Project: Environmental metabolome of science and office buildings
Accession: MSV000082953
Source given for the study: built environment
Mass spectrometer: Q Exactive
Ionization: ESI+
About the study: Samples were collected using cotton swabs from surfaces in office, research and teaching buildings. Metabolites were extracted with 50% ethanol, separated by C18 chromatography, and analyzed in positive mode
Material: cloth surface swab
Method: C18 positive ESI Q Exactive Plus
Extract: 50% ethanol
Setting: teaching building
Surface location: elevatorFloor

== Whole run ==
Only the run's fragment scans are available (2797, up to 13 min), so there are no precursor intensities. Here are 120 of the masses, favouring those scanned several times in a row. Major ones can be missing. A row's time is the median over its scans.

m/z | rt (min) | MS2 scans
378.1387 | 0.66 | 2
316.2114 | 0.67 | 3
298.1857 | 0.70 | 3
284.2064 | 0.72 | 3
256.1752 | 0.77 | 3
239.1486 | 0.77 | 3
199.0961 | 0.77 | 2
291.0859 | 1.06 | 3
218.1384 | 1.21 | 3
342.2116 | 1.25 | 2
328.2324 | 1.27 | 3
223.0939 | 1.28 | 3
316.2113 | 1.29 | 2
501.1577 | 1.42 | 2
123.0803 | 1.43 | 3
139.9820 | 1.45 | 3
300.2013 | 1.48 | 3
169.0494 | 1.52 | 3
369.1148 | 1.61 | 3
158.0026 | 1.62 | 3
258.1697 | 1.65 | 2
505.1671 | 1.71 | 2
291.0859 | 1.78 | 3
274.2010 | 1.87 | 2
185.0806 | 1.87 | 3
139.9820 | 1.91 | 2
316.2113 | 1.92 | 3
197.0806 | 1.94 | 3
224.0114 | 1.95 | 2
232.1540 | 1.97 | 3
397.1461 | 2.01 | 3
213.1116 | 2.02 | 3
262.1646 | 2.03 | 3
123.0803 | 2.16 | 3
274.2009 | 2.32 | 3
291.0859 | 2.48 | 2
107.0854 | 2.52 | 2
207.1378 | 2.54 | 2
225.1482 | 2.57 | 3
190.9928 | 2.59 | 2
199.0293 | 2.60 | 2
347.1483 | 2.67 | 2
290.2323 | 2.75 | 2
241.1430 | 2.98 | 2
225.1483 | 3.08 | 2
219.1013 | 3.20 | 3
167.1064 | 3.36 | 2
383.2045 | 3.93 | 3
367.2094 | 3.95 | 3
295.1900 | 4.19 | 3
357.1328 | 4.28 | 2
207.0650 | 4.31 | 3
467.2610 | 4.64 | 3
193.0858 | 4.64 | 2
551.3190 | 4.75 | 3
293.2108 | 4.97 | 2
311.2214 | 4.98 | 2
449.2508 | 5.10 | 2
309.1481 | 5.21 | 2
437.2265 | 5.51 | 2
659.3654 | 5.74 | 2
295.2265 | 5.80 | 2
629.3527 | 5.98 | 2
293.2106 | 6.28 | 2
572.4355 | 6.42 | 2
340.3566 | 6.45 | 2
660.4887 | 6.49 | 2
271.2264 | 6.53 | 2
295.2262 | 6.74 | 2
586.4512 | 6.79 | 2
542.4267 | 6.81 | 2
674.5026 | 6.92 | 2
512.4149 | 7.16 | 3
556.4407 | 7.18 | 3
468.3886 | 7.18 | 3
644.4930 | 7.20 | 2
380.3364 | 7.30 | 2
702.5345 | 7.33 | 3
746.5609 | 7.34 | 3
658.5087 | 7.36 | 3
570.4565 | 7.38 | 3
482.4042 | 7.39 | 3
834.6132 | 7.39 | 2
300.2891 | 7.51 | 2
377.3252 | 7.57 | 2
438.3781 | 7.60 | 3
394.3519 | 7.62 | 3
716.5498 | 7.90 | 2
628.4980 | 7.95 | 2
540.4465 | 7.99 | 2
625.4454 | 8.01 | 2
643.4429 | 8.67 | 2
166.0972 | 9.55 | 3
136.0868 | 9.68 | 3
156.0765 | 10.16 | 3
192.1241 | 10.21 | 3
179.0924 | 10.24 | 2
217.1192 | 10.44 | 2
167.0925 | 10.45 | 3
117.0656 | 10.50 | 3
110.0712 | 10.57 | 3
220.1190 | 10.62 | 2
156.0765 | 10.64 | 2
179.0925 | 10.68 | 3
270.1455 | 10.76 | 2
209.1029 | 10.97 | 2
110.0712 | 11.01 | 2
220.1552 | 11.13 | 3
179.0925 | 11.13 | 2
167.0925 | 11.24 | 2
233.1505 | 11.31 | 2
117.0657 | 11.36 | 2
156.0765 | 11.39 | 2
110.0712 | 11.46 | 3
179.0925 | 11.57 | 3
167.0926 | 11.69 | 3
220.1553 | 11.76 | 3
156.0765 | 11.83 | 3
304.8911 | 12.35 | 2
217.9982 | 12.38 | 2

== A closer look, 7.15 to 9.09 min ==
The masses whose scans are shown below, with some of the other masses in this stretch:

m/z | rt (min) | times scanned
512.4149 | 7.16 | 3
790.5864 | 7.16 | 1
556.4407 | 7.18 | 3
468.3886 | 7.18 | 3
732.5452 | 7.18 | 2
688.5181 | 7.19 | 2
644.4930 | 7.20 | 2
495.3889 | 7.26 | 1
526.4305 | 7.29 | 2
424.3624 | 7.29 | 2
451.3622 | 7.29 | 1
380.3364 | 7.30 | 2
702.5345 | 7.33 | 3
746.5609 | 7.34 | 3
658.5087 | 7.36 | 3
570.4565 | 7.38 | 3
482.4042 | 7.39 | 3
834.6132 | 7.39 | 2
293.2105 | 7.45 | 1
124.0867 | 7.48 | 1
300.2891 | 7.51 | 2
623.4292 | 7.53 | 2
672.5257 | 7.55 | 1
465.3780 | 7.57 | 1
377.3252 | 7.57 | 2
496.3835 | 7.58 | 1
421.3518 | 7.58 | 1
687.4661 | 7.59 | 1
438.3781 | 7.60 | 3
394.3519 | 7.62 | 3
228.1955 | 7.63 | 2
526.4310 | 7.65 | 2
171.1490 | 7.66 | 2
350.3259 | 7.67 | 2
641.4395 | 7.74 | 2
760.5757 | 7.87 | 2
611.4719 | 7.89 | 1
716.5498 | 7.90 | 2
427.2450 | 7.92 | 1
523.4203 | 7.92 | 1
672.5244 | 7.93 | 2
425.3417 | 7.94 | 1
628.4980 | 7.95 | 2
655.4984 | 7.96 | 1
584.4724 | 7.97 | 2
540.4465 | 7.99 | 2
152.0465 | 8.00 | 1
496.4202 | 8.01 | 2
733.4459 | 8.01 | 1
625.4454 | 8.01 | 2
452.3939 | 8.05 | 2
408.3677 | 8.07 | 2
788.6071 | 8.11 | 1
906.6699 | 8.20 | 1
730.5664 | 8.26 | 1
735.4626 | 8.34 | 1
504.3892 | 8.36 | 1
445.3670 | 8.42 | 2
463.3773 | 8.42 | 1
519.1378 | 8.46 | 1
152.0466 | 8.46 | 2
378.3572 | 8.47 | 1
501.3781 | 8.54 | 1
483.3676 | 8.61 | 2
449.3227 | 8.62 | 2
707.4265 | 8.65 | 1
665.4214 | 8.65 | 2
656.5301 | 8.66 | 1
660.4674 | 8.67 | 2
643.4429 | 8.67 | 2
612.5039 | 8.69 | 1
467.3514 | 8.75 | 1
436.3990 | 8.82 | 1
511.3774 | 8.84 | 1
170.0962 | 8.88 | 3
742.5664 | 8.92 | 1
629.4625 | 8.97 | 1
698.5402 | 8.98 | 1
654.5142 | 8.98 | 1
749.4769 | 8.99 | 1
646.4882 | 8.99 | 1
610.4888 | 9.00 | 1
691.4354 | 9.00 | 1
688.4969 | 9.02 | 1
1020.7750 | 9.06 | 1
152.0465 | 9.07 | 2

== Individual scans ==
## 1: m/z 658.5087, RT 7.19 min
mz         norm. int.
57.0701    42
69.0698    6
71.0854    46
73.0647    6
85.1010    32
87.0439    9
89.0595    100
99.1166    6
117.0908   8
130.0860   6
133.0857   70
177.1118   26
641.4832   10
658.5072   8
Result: The ion is C33H72NO11+. Confidence 1.00. Likely class: Organooxygen compounds.
Assigned peaks: 658.5072: C33H72NO11+ precursor; 641.4832: C33H69O11+ (NH3 lost); 177.1118: C8H17O4+; 133.0857: C6H13O3+; 117.0908: C6H13O2+; 99.1166: C7H15+; 89.0595: C4H9O2+; 87.0439: C4H7O2+; 85.1010: C6H13+; 73.0647: C4H9O+; 71.0854: C5H11+; 69.0698: C5H9+; 57.0701: C4H9+

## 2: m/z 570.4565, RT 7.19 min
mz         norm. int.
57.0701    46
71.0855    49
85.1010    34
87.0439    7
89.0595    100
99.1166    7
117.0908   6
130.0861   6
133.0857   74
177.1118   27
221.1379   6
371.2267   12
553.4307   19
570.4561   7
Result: The ion is C29H64NO9+. Confidence 1.00. Likely class: Organooxygen compounds.
Assigned peaks: 570.4561: C29H64NO9+ precursor; 553.4307: C29H61O9+ (NH3 lost); 371.2267: C16H35O9+; 221.1379: C10H21O5+; 177.1118: C8H17O4+; 133.0857: C6H13O3+; 117.0908: C6H13O2+; 99.1166: C7H15+; 89.0595: C4H9O2+; 87.0439: C4H7O2+; 85.1010: C6H13+; 71.0855: C5H11+; 57.0701: C4H9+

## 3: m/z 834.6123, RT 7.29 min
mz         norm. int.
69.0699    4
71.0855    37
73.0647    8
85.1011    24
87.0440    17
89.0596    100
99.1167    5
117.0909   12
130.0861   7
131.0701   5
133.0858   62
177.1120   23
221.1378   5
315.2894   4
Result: Tentatively CCCCCCCCCCCCCOCCOCCOCCOCCOCCOCCOCCOCCOCCOCCOCCOCCOCCOCCO or a related isomer (C41H84O15, [M+NH4]+). Confidence 0.51. Likely class: Organooxygen compounds.
Ranked candidates for C41H84O15 [M+NH4]+: CCCCCCCCCCCCCOCCOCCOCCOCCOCCOCCOCCOCCOCCOCCOCCOCCOCCOCCO, p=0.37; CC(C)CCCCCCCCCCOCCOCCOCCOCCOCCOCCOCCOCCOCCOCCOCCOCCOCCOCCO, p=0.05; not listed, p=0.58
Assigned peaks: 315.2894: C19H39O3+; 221.1378: C10H21O5+; 177.1120: C8H17O4+; 133.0858: C6H13O3+; 131.0701: C6H11O3+; 117.0909: C6H13O2+; 99.1167: C7H15+; 89.0596: C4H9O2+; 87.0440: C4H7O2+; 85.1011: C6H13+; 73.0647: C4H9O+; 71.0855: C5H11+; 69.0699: C5H9+

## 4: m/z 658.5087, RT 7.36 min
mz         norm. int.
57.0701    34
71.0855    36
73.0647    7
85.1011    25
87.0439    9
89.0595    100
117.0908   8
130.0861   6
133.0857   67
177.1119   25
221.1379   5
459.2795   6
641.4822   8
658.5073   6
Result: The ion is C33H72NO11+. Confidence 1.00. Likely class: Organooxygen compounds.
Assigned peaks: 658.5073: C33H72NO11+ precursor; 641.4822: C33H69O11+ (NH3 lost); 459.2795: C20H43O11+; 221.1379: C10H21O5+; 177.1119: C8H17O4+; 133.0857: C6H13O3+; 117.0908: C6H13O2+; 89.0595: C4H9O2+; 87.0439: C4H7O2+; 85.1011: C6H13+; 73.0647: C4H9O+; 71.0855: C5H11+; 57.0701: C4H9+

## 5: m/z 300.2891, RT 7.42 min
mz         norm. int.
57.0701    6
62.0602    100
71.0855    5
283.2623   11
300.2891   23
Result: Level 2: Palmitoylethanolamide | C18H37NO2 | [M+H]+ | CCCCCCCCCCCCCCCC(=O)NCCO Branching and double-bond position are not determined by this spectrum. (Carboximidic acids and derivatives).
Assigned peaks: 300.2891: C18H38NO2+ precursor; 283.2623: C18H35O2+ (NH3 lost); 71.0855: C5H11+; 62.0602: C2H8NO+; 57.0701: C4H9+

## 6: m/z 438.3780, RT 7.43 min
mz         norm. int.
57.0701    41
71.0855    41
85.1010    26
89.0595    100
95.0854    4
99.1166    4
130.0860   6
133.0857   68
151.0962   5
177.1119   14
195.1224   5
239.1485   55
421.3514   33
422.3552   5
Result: C23H52NO6+; most likely C23H48O6 as [M+NH4]+. No structure assigned. Confidence 0.99. Likely class: Organooxygen compounds.
Assigned peaks: 421.3514: C23H49O6+ (NH3 lost); 239.1485: C10H23O6+; 195.1224: C8H19O5+; 151.0962: C6H15O4+; 99.1166: C7H15+; 95.0854: C7H11+; 85.1010: C6H13+; 71.0855: C5H11+; 57.0701: C4H9+

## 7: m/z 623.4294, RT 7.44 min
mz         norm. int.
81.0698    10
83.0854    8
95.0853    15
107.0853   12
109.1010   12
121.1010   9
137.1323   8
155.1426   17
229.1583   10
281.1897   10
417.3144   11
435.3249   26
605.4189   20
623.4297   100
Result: Best ion formula, uncertain: C39H59O6+. Confidence 0.59.
Assigned peaks: 623.4297: C39H59O6+ precursor; 605.4189: C39H57O5+ (H2O lost); 435.3249: C30H43O2+; 417.3144: C30H41O+; 281.1897: C20H25O+; 229.1583: C16H21O+; 155.1426: C10H19O+; 137.1323: C10H17+; 121.1010: C9H13+; 109.1010: C8H13+; 107.0853: C8H11+; 95.0853: C7H11+; 83.0854: C6H11+; 81.0698: C6H9+

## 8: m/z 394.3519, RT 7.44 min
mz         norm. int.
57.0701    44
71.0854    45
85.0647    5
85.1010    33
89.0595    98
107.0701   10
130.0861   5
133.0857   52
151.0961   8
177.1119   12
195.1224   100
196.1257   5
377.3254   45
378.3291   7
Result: C21H48NO5+; most likely C21H44O5 as [M+NH4]+. No structure assigned. Confidence 0.99. Likely class: Organooxygen compounds.
Assigned peaks: 377.3254: C21H45O5+ (NH3 lost); 195.1224: C8H19O5+; 151.0961: C6H15O4+; 107.0701: C4H11O3+; 85.1010: C6H13+; 85.0647: C5H9O+; 71.0854: C5H11+; 57.0701: C4H9+

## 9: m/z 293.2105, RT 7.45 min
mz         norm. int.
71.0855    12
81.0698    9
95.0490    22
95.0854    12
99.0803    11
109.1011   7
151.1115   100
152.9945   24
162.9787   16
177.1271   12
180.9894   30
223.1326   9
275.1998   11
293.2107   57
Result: The ion is C18H29O3+. Confidence 1.00.
Assigned peaks: 293.2107: C18H29O3+ precursor; 275.1998: C18H27O2+ (H2O lost); 223.1326: C13H19O3+ (C5H10 lost); 177.1271: C12H17O+; 151.1115: C10H15O+; 109.1011: C8H13+; 99.0803: C6H11O+; 95.0854: C7H11+; 95.0490: C6H7O+; 81.0698: C6H9+; 71.0855: C5H11+

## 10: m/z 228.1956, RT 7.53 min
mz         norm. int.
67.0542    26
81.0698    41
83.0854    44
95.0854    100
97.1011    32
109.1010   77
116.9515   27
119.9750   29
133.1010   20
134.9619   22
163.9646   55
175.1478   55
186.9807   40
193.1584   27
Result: The ion is C13H26NO2+. Confidence 0.99.
Assigned peaks: 193.1584: C13H21O+ (H2O + NH3 lost); 175.1478: C13H19+ (2 H2O + NH3 lost); 133.1010: C10H13+; 109.1010: C8H13+; 97.1011: C7H13+; 95.0854: C7H11+; 83.0854: C6H11+; 81.0698: C6H9+; 67.0542: C5H7+

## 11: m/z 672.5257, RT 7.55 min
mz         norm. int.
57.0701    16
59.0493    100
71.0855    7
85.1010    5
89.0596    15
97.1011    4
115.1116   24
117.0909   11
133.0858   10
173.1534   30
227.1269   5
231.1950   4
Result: C34H74NO11+; most likely C34H70O11 as [M+NH4]+. No structure assigned. Confidence 0.97. Likely class: Organooxygen compounds.
Ranked candidates for C34H70O11 [M+NH4]+: CCCCOC(C)COC(C)COC(C)COC(C)COC(C)COC(C)COC(C)COC(C)COC(C)COC(C)CO, p=0.20; CCCCOCC(C)OCC(C)OCC(C)OCC(C)OCC(C)OCC(C)OCC(C)OCC(C)OCC(C)OCC(C)O (in silico), p=0.18; not listed, p=0.62
Assigned peaks: 231.1950: C13H27O3+; 227.1269: C12H19O4+; 173.1534: C10H21O2+; 133.0858: C6H13O3+; 117.0909: C6H13O2+; 115.1116: C7H15O+; 97.1011: C7H13+; 89.0596: C4H9O2+; 85.1010: C6H13+; 71.0855: C5H11+; 59.0493: C3H7O+; 57.0701: C4H9+

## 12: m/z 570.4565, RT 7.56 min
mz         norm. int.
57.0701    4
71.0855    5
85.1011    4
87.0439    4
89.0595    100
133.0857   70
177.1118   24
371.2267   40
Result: C29H64NO9+; most likely C29H60O9 as [M+NH4]+. No structure assigned. Confidence 0.96. Likely class: Organooxygen compounds.
Ranked candidates for C29H60O9 [M+NH4]+: CCCCCCCCCCCC(C)OCCOCCOCCOCCOCCOCCOCCOCCO, p=0.26; CCCCCCCCCCCCCOCCOCCOCCOCCOCCOCCOCCOCCO, p=0.14; CCCCCCCCCCC(CC)OCCOCCOCCOCCOCCOCCOCCOCCO (in silico), p=0.04; CCCCCCC(CCCCCC)OCCOCCOCCOCCOCCOCCOCCOCCO (in silico), p=0.03; not listed, p=0.53
Assigned peaks: 371.2267: C16H35O9+; 177.1118: C8H17O4+; 133.0857: C6H13O3+; 89.0595: C4H9O2+; 87.0439: C4H7O2+; 85.1011: C6H13+; 71.0855: C5H11+; 57.0701: C4H9+

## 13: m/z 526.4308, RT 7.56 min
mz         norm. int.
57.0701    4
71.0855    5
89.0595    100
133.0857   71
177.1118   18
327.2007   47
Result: C27H60NO8+; most likely C27H56O8 as [M+NH4]+. No structure assigned. Confidence 0.99. Likely class: Organooxygen compounds.
Ranked candidates for C27H56O8 [M+NH4]+: CCCCCCCCCCCCCOCCOCCOCCOCCOCCOCCOCCO, p=0.19; CCCCCCCCCCCC(C)OCCOCCOCCOCCOCCOCCOCCO (in silico), p=0.10; not listed, p=0.71
Assigned peaks: 327.2007: C14H31O8+; 71.0855: C5H11+; 57.0701: C4H9+

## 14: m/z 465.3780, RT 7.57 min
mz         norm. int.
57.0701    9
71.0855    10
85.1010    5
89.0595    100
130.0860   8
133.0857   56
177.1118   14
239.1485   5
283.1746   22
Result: C25H53O7+; most likely C25H52O7 as [M+H]+. No structure assigned. Confidence 0.97. Likely class: Organooxygen compounds.
Ranked candidates for C25H52O7 [M+H]+: CCCCCCCCCCCCCOCCOCCOCCOCCOCCOCCO, p=0.18; CCCCCCCCCCCC(C)OCCOCCOCCOCCOCCOCCO (in silico), p=0.09; not listed, p=0.73
Assigned peaks: 283.1746: C12H27O7+; 239.1485: C10H23O6+; 85.1010: C6H13+; 71.0855: C5H11+; 57.0701: C4H9+

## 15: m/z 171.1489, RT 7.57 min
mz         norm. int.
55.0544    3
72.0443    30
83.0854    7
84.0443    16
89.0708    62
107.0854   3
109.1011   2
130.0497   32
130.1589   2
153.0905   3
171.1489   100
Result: C9H19N2O+; most likely C9H18N2O as [M+H]+. No structure assigned. Confidence 0.93.
Ranked candidates for C9H18N2O [M+H]+: 3-Cyclohexyl-1,1-dimethylurea, CN(C)C(=O)NC1CCCCC1, p=0.14; not listed, p=0.86
Assigned peaks: 171.1489: C9H19N2O+ precursor; 109.1011: C8H13+ (CH6N2O lost); 107.0854: C8H11+; 89.0708: C3H9N2O+ (C6H10 lost); 84.0443: C4H6NO+ (C5H13N lost); 83.0854: C6H11+ (C3H8N2O lost); 72.0443: C3H6NO+ (C6H13N lost); 55.0544: C4H7+

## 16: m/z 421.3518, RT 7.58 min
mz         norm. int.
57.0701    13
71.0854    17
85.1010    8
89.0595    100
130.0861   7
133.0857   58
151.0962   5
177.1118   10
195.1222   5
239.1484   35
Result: Appears at about the same time as scan 6, and the two masses fit one molecule, C23H48O6, as [M+NH4]+ there and [M+H]+ here. So this ion is probably C23H49O6+.
Ranked candidates for C23H48O6 [M+H]+: 2-[2-[2-[2-(2-tridecoxyethoxy)ethoxy]ethoxy]ethoxy]ethanol, CCCCCCCCCCCCCOCCOCCOCCOCCOCCO, p=0.16; CCCCCCCCCCCC(C)OCCOCCOCCOCCOCCO (in silico), p=0.08; not listed, p=0.76
Assigned peaks: 239.1484: C10H23O6+; 195.1222: C8H19O5+; 151.0962: C6H15O4+; 85.1010: C6H13+; 71.0854: C5H11+; 57.0701: C4H9+

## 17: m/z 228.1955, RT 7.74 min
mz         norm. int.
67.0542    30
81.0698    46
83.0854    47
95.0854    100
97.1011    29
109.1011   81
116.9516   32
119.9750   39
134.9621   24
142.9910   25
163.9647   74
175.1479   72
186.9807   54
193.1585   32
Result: The ion is C13H26NO2+. Confidence 0.99.
Assigned peaks: 193.1585: C13H21O+ (H2O + NH3 lost); 175.1479: C13H19+ (2 H2O + NH3 lost); 109.1011: C8H13+; 97.1011: C7H13+; 95.0854: C7H11+; 83.0854: C6H11+; 81.0698: C6H9+; 67.0542: C5H7+

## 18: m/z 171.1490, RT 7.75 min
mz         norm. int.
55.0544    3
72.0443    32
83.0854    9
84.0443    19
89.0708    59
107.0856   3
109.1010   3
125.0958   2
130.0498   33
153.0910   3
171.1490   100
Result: C9H19N2O+; most likely C9H18N2O as [M+H]+. No structure assigned. Confidence 0.92.
Ranked candidates for C9H18N2O [M+H]+: 3-Cyclohexyl-1,1-dimethylurea, CN(C)C(=O)NC1CCCCC1, p=0.14; not listed, p=0.86
Assigned peaks: 171.1490: C9H19N2O+ precursor; 125.0958: C8H13O+ (CH6N2 lost); 109.1010: C8H13+ (CH6N2O lost); 107.0856: C8H11+; 89.0708: C3H9N2O+ (C6H10 lost); 84.0443: C4H6NO+ (C5H13N lost); 83.0854: C6H11+ (C3H8N2O lost); 72.0443: C3H6NO+ (C6H13N lost); 55.0544: C4H7+

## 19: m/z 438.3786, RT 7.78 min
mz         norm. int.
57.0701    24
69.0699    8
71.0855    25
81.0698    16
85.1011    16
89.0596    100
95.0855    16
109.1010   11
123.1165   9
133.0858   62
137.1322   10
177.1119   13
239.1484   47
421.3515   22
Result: C23H52NO6+; most likely C23H48O6 as [M+NH4]+. No structure assigned. Confidence 0.91. Likely class: Organooxygen compounds.
Ranked candidates for C23H48O6 [M+NH4]+: 2-[2-[2-[2-(2-tridecoxyethoxy)ethoxy]ethoxy]ethoxy]ethanol, CCCCCCCCCCCCCOCCOCCOCCOCCOCCO, p=0.49; not listed, p=0.51
Assigned peaks: 421.3515: C23H49O6+ (NH3 lost); 239.1484: C10H23O6+; 137.1322: C10H17+; 123.1165: C9H15+; 109.1010: C8H13+; 95.0855: C7H11+; 85.1011: C6H13+; 81.0698: C6H9+; 71.0855: C5H11+; 69.0699: C5H9+; 57.0701: C4H9+

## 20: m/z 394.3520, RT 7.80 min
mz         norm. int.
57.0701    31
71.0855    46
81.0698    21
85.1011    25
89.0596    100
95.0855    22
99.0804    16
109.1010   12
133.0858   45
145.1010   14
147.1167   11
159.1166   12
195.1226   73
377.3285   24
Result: C21H48NO5+; most likely C21H44O5 as [M+NH4]+. No structure assigned. Confidence 0.94. Likely class: Organooxygen compounds.
Assigned peaks: 195.1226: C8H19O5+; 159.1166: C12H15+; 147.1167: C11H15+; 145.1010: C11H13+; 109.1010: C8H13+; 99.0804: C6H11O+; 95.0855: C7H11+; 85.1011: C6H13+; 81.0698: C6H9+; 71.0855: C5H11+; 57.0701: C4H9+

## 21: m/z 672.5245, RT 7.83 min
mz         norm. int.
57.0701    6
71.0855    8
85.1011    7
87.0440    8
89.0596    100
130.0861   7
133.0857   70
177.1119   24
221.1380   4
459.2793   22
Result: C34H74NO11+; most likely C34H70O11 as [M+NH4]+. No structure assigned. Confidence 0.91. Likely class: Organooxygen compounds.
Ranked candidates for C34H70O11 [M+NH4]+: CCCCCCCCCCCCCCOCCOCCOCCOCCOCCOCCOCCOCCOCCOCCO, p=0.28; CCCCCCCCCCCCC(C)OCCOCCOCCOCCOCCOCCOCCOCCOCCOCCO (in silico), p=0.05; not listed, p=0.67
Assigned peaks: 459.2793: C20H43O11+; 221.1380: C10H21O5+; 177.1119: C8H17O4+; 133.0857: C6H13O3+; 89.0596: C4H9O2+; 87.0440: C4H7O2+; 85.1011: C6H13+; 71.0855: C5H11+; 57.0701: C4H9+

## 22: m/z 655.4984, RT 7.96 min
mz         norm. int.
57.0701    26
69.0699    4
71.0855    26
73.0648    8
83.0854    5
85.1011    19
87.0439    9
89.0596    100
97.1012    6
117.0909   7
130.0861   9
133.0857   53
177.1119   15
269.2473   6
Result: Appears at about the same time as scan 21, and together they fit one molecule, C34H70O11, as [M+NH4]+ there and [M+H]+ here. Tentatively CCCCCCCCCCCCCCOCCOCCOCCOCCOCCOCCOCCOCCOCCOCCO or a related isomer (C34H70O11, [M+H]+). Confidence 0.66. Likely class: Organooxygen compounds.
Assigned peaks: 269.2473: C17H33O2+; 177.1119: C8H17O4+; 133.0857: C6H13O3+; 117.0909: C6H13O2+; 97.1012: C7H13+; 89.0596: C4H9O2+; 87.0439: C4H7O2+; 85.1011: C6H13+; 83.0854: C6H11+; 73.0648: C4H9O+; 71.0855: C5H11+; 69.0699: C5H9+; 57.0701: C4H9+

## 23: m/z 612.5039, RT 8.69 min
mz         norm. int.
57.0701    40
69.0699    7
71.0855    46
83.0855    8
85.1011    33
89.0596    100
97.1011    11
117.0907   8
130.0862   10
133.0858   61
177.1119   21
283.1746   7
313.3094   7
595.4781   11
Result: C32H70NO9+; most likely C32H66O9 as [M+NH4]+. No structure assigned. Confidence 0.93.
Ranked candidates for C32H66O9 [M+NH4]+: CCCCCCCCCCCCCCCCOCCOCCOCCOCCOCCOCCOCCOCCO, p=0.43; not listed, p=0.57
Assigned peaks: 595.4781: C32H67O9+ (NH3 lost); 313.3094: C20H41O2+; 283.1746: C12H27O7+; 117.0907: C6H13O2+; 97.1011: C7H13+; 85.1011: C6H13+; 83.0855: C6H11+; 71.0855: C5H11+; 69.0699: C5H9+; 57.0701: C4H9+

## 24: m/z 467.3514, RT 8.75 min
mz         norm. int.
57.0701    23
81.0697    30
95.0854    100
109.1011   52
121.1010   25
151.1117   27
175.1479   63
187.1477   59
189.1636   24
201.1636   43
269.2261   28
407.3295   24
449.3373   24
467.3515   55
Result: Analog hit: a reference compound | C=C(C)C1CCC2(COC(C)=O)CCC3(C)C(CCC4C5(C)CCC(=O)C(C)(C)C5CCC43C)C12 | [M+H]+ | delta -16.0313 | -CH4. Formula C31H46O3, [M+H]+. Treat the relationship as a lead only.
Assigned peaks: 467.3515: C31H47O3+ precursor; 407.3295: C29H43O+ (C2H4O2 lost); 201.1636: C15H21+; 189.1636: C14H21+; 187.1477: C14H19+; 175.1479: C13H19+; 121.1010: C9H13+; 109.1011: C8H13+; 95.0854: C7H11+; 81.0697: C6H9+; 57.0701: C4H9+

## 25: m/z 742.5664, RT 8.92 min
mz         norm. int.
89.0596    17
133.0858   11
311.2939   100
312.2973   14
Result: Tentatively CCCCCCCCCCCCCCCCCC(=O)OCCOCCOCCOCCOCCOCCOCCOCCOCCOCCO or a related isomer (C38H76O12, [M+NH4]+). Confidence 0.68. Likely class: Fatty Acyls.
Assigned peaks: 311.2939: C20H39O2+; 133.0858: C6H13O3+; 89.0596: C4H9O2+

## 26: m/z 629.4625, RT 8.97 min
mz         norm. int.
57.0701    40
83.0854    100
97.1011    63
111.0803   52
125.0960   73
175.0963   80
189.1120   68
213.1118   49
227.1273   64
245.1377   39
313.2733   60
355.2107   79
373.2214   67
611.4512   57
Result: Best ion formula, uncertain: C35H65O9+.
Assigned peaks: 611.4512: C35H63O8+ (H2O lost); 373.2214: C19H33O7+; 355.2107: C19H31O6+; 313.2733: C19H37O3+; 245.1377: C12H21O5+; 227.1273: C12H19O4+; 213.1118: C11H17O4+; 189.1120: C9H17O4+; 175.0963: C8H15O4+; 125.0960: C8H13O+; 111.0803: C7H11O+; 97.1011: C7H13+; 83.0854: C6H11+; 57.0701: C4H9+

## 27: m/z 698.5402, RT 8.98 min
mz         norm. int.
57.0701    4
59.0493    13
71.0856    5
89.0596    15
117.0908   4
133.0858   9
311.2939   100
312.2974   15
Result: Likely CCCCCCCCCCCCCCCCCC(=O)OCCOCCOCCOCCOCCOCCOCCOCCOCCO or a close isomer (C36H72O11, [M+NH4]+). Confidence 0.72. Likely class: Fatty Acyls.
Assigned peaks: 311.2939: C20H39O2+; 133.0858: C6H13O3+; 117.0908: C6H13O2+; 89.0596: C4H9O2+; 71.0856: C5H11+; 59.0493: C3H7O+; 57.0701: C4H9+

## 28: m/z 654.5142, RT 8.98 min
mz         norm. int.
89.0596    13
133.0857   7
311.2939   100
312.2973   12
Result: Likely CCCCCCCCCCCCCCCCCC(=O)OCCOCCOCCOCCOCCOCCOCCOCCO or a close isomer (C34H68O10, [M+NH4]+). Confidence 0.73. Likely class: Fatty Acyls.
Assigned peaks: 311.2939: C20H39O2+

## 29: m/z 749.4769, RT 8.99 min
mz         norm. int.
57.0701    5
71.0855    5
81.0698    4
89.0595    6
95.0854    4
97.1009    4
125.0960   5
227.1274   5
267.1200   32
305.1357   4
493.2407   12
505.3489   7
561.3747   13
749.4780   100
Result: By mass alone: 125.0960 C8H13O+, 97.1009 C7H13+, 95.0854 C7H11+, 89.0595 C4H9O2+, 81.0698 C6H9+, 71.0855 C5H11+, 57.0701 C4H9+. No confident formula. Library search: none.

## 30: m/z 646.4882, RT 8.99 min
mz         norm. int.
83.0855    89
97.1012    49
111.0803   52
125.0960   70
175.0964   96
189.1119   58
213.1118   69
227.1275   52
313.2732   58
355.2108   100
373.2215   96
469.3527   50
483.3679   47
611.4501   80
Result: Best ion formula, uncertain: C35H68NO9+.
Assigned peaks: 611.4501: C35H63O8+ (H2O + NH3 lost); 483.3679: C28H51O6+; 469.3527: C27H49O6+; 373.2215: C19H33O7+; 355.2108: C19H31O6+; 313.2732: C19H37O3+; 227.1275: C12H19O4+; 213.1118: C11H17O4+; 189.1119: C9H17O4+; 175.0964: C8H15O4+; 125.0960: C8H13O+; 111.0803: C7H11O+; 97.1012: C7H13+; 83.0855: C6H11+

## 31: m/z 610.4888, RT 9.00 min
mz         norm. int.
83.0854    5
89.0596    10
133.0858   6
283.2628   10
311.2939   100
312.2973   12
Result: Tentatively CCCCCCCCCCCCCCCCCC(=O)OCCOCCOCCOCCOCCOCCOCCO or a related isomer (C32H64O9, [M+NH4]+). Confidence 0.69.
Assigned peaks: 311.2939: C20H39O2+; 283.2628: C18H35O2+; 83.0854: C6H11+

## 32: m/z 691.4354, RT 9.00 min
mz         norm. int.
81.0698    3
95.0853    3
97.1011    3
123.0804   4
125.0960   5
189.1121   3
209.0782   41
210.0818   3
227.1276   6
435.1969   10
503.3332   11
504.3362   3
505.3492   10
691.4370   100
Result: C37H64NaO10+; most likely C37H64O10 as [M+Na]+. No structure assigned. This ion alone may not settle the call. Confidence 0.71.
Assigned peaks: 691.4370: C37H64NaO10+ precursor; 505.3492: C28H50NaO6+; 503.3332: C28H48NaO6+; 435.1969: C21H32NaO8+; 227.1276: C12H19O4+; 209.0782: C9H14NaO4+; 189.1121: C9H17O4+; 125.0960: C8H13O+; 123.0804: C8H11O+; 97.1011: C7H13+; 95.0853: C7H11+; 81.0698: C6H9+

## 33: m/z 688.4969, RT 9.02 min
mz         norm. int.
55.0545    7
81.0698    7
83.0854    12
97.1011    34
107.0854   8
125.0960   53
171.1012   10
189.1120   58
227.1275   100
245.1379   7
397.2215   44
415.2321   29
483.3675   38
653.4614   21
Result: Best ion formula, uncertain: C37H70NO10+.
Assigned peaks: 653.4614: C37H65O9+ (H2O + NH3 lost); 483.3675: C28H51O6+; 415.2321: C21H35O8+; 245.1379: C12H21O5+; 227.1275: C12H19O4+; 189.1120: C9H17O4+; 171.1012: C9H15O3+; 125.0960: C8H13O+; 107.0854: C8H11+; 97.1011: C7H13+; 83.0854: C6H11+; 81.0698: C6H9+; 55.0545: C4H7+

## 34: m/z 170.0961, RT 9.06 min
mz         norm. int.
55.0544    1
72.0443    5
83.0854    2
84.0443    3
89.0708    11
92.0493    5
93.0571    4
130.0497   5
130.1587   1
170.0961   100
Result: The ion is C12H12N+. May be an in-source fragment.

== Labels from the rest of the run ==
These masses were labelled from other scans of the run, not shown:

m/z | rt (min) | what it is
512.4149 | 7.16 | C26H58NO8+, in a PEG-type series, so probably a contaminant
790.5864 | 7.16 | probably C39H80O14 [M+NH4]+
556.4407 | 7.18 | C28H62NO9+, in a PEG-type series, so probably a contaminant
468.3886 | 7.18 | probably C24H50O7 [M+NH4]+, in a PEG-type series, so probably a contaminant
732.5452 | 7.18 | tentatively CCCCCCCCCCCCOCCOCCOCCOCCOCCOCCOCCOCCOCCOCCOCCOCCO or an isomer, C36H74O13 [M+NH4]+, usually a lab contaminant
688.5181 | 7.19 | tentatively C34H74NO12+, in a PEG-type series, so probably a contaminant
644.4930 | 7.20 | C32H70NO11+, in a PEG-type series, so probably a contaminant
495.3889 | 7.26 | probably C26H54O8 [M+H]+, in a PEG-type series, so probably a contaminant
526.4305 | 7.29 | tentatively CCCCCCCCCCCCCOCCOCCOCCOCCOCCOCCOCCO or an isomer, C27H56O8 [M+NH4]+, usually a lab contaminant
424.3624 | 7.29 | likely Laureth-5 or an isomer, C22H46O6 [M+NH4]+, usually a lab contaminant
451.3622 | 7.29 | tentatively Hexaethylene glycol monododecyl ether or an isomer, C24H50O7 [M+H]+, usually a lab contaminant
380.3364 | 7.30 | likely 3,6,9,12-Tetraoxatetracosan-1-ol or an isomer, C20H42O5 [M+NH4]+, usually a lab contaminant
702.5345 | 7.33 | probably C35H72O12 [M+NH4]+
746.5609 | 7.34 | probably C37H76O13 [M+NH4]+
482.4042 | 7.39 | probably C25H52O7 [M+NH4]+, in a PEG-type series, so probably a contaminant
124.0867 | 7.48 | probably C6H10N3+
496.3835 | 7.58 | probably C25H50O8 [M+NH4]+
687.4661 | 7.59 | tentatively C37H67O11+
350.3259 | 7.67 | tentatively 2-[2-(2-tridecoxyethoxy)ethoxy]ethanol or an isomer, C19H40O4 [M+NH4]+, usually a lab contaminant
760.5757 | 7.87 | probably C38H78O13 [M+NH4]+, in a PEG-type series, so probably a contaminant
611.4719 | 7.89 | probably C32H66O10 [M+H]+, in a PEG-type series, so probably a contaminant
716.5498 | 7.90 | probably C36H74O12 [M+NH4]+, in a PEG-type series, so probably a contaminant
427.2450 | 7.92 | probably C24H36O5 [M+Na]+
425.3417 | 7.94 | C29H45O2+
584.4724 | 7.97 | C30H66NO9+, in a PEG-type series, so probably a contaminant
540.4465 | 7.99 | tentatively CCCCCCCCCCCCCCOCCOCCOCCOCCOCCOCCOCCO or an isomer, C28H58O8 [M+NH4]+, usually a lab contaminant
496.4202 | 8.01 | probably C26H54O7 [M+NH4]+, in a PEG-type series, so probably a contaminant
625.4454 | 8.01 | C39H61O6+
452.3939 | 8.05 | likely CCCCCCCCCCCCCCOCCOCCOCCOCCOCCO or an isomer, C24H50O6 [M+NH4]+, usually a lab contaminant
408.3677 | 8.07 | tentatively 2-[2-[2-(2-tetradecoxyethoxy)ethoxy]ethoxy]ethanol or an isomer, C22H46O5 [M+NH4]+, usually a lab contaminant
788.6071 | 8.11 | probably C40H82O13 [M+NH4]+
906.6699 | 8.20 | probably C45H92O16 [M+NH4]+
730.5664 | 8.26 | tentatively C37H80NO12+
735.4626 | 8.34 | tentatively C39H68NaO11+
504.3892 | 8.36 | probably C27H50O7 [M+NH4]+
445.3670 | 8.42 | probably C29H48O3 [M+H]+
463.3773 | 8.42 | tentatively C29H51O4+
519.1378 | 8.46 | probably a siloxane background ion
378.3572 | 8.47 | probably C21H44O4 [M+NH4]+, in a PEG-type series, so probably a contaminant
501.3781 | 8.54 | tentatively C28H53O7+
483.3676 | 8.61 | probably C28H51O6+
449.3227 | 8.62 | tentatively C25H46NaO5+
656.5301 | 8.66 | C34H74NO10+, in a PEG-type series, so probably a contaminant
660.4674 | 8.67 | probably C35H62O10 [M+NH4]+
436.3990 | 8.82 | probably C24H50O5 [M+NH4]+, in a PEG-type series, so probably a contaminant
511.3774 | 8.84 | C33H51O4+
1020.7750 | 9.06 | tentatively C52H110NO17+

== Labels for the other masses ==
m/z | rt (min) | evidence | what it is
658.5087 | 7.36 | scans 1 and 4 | C33H72NO11+
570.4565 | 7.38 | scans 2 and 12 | probably C29H60O9 [M+NH4]+, in a PEG-type series, so probably a contaminant
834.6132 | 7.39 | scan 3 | tentatively CCCCCCCCCCCCCOCCOCCOCCOCCOCCOCCOCCOCCOCCOCCOCCOCCOCCOCCO or an isomer, C41H84O15 [M+NH4]+, usually a lab contaminant
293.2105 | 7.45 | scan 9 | C18H29O3+
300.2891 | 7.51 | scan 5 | putatively Palmitoylethanolamide or an isomer, C18H37NO2 [M+H]+
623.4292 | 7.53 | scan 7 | tentatively C39H59O6+
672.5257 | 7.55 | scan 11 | probably C34H70O11 [M+NH4]+, in a PEG-type series, so probably a contaminant
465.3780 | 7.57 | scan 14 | probably C25H52O7 [M+H]+
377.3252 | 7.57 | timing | probably [M+H]+ of the molecule that gives 394.3519 (C21H44O5), in a PEG-type series, so probably a contaminant
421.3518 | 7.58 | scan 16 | probably C23H48O6 [M+H]+
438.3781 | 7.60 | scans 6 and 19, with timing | probably [M+NH4]+ of the molecule that gives 421.3518 (C23H48O6)
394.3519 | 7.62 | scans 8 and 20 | probably C21H44O5 [M+NH4]+, in a PEG-type series, so probably a contaminant
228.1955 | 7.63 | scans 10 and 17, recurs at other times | C13H26NO2+ (perhaps background, or a peak's tail)
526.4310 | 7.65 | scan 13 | probably C27H56O8 [M+NH4]+, in a PEG-type series, so probably a contaminant
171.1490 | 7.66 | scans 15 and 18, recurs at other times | probably C9H18N2O [M+H]+ (perhaps background, or a peak's tail)
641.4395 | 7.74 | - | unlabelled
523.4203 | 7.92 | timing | probably [M+H]+ of the molecule that gives 540.4465 (tentatively CCCCCCCCCCCCCCOCCOCCOCCOCCOCCOCCOCCO or an isomer), usually a lab contaminant
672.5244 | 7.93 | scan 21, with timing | probably [M+NH4]+ of the molecule that gives 655.4984 (C34H70O11), usually a lab contaminant
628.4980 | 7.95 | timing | probably [M+NH4]+ of the molecule that gives 611.4719 (C32H66O10), in a PEG-type series, so probably a contaminant
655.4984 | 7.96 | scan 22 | tentatively CCCCCCCCCCCCCCOCCOCCOCCOCCOCCOCCOCCOCCOCCOCCO or an isomer, C34H70O11 [M+H]+, usually a lab contaminant
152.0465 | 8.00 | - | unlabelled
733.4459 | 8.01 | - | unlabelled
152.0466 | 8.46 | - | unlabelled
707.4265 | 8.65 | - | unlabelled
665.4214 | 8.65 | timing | probably [M+Na]+ of the molecule that gives 660.4674 (C35H62O10)
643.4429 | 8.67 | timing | probably [M+H]+ of the molecule that gives 660.4674 (C35H62O10)
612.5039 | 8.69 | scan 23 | probably C32H66O9 [M+NH4]+, in a PEG-type series, so probably a contaminant
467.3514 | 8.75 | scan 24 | probably C31H46O3 [M+H]+
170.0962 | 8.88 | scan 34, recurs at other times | probably C12H12N+ (perhaps background, or a peak's tail)
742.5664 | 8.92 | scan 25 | tentatively CCCCCCCCCCCCCCCCCC(=O)OCCOCCOCCOCCOCCOCCOCCOCCOCCOCCO or an isomer, C38H76O12 [M+NH4]+, usually a lab contaminant
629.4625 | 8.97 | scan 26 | tentatively C35H65O9+
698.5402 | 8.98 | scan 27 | likely CCCCCCCCCCCCCCCCCC(=O)OCCOCCOCCOCCOCCOCCOCCOCCOCCO or an isomer, C36H72O11 [M+NH4]+, usually a lab contaminant
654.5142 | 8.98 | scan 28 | likely CCCCCCCCCCCCCCCCCC(=O)OCCOCCOCCOCCOCCOCCOCCOCCO or an isomer, C34H68O10 [M+NH4]+, usually a lab contaminant
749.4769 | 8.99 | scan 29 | unlabelled
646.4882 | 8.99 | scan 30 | tentatively C35H68NO9+
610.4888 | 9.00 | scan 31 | tentatively CCCCCCCCCCCCCCCCCC(=O)OCCOCCOCCOCCOCCOCCOCCO or an isomer, C32H64O9 [M+NH4]+, usually a lab contaminant
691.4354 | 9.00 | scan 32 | probably C37H64O10 [M+Na]+
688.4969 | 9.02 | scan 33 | tentatively C37H70NO10+
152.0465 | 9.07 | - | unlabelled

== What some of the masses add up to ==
- At 7.58 min, 2 masses probably come from one molecule, C23H48O6: 421.3518 [M+H]+ and 438.3781 [M+NH4]+.
- At 7.62 min, 2 masses probably come from one molecule, C21H44O5, in a PEG-type series, so probably a contaminant: 394.3519 [M+NH4]+ and 377.3252 [M+H]+.
- At 7.89 min, 2 masses probably come from one molecule, C32H66O10, in a PEG-type series, so probably a contaminant: 611.4719 [M+H]+ and 628.4980 [M+NH4]+.
- At 7.96 min, 2 masses probably come from one molecule, tentatively CCCCCCCCCCCCCCOCCOCCOCCOCCOCCOCCOCCOCCOCCOCCO or an isomer (C34H70O11), usually a lab contaminant: 655.4984 [M+H]+ and 672.5244 [M+NH4]+.
- At 7.99 min, 2 masses probably come from one molecule, tentatively CCCCCCCCCCCCCCOCCOCCOCCOCCOCCOCCOCCO or an isomer (C28H58O8), usually a lab contaminant: 540.4465 [M+NH4]+ and 523.4203 [M+H]+.
- At 8.67 min, 3 masses probably come from one molecule, C35H62O10: 660.4674 [M+NH4]+, 643.4429 [M+H]+ and 665.4214 [M+Na]+.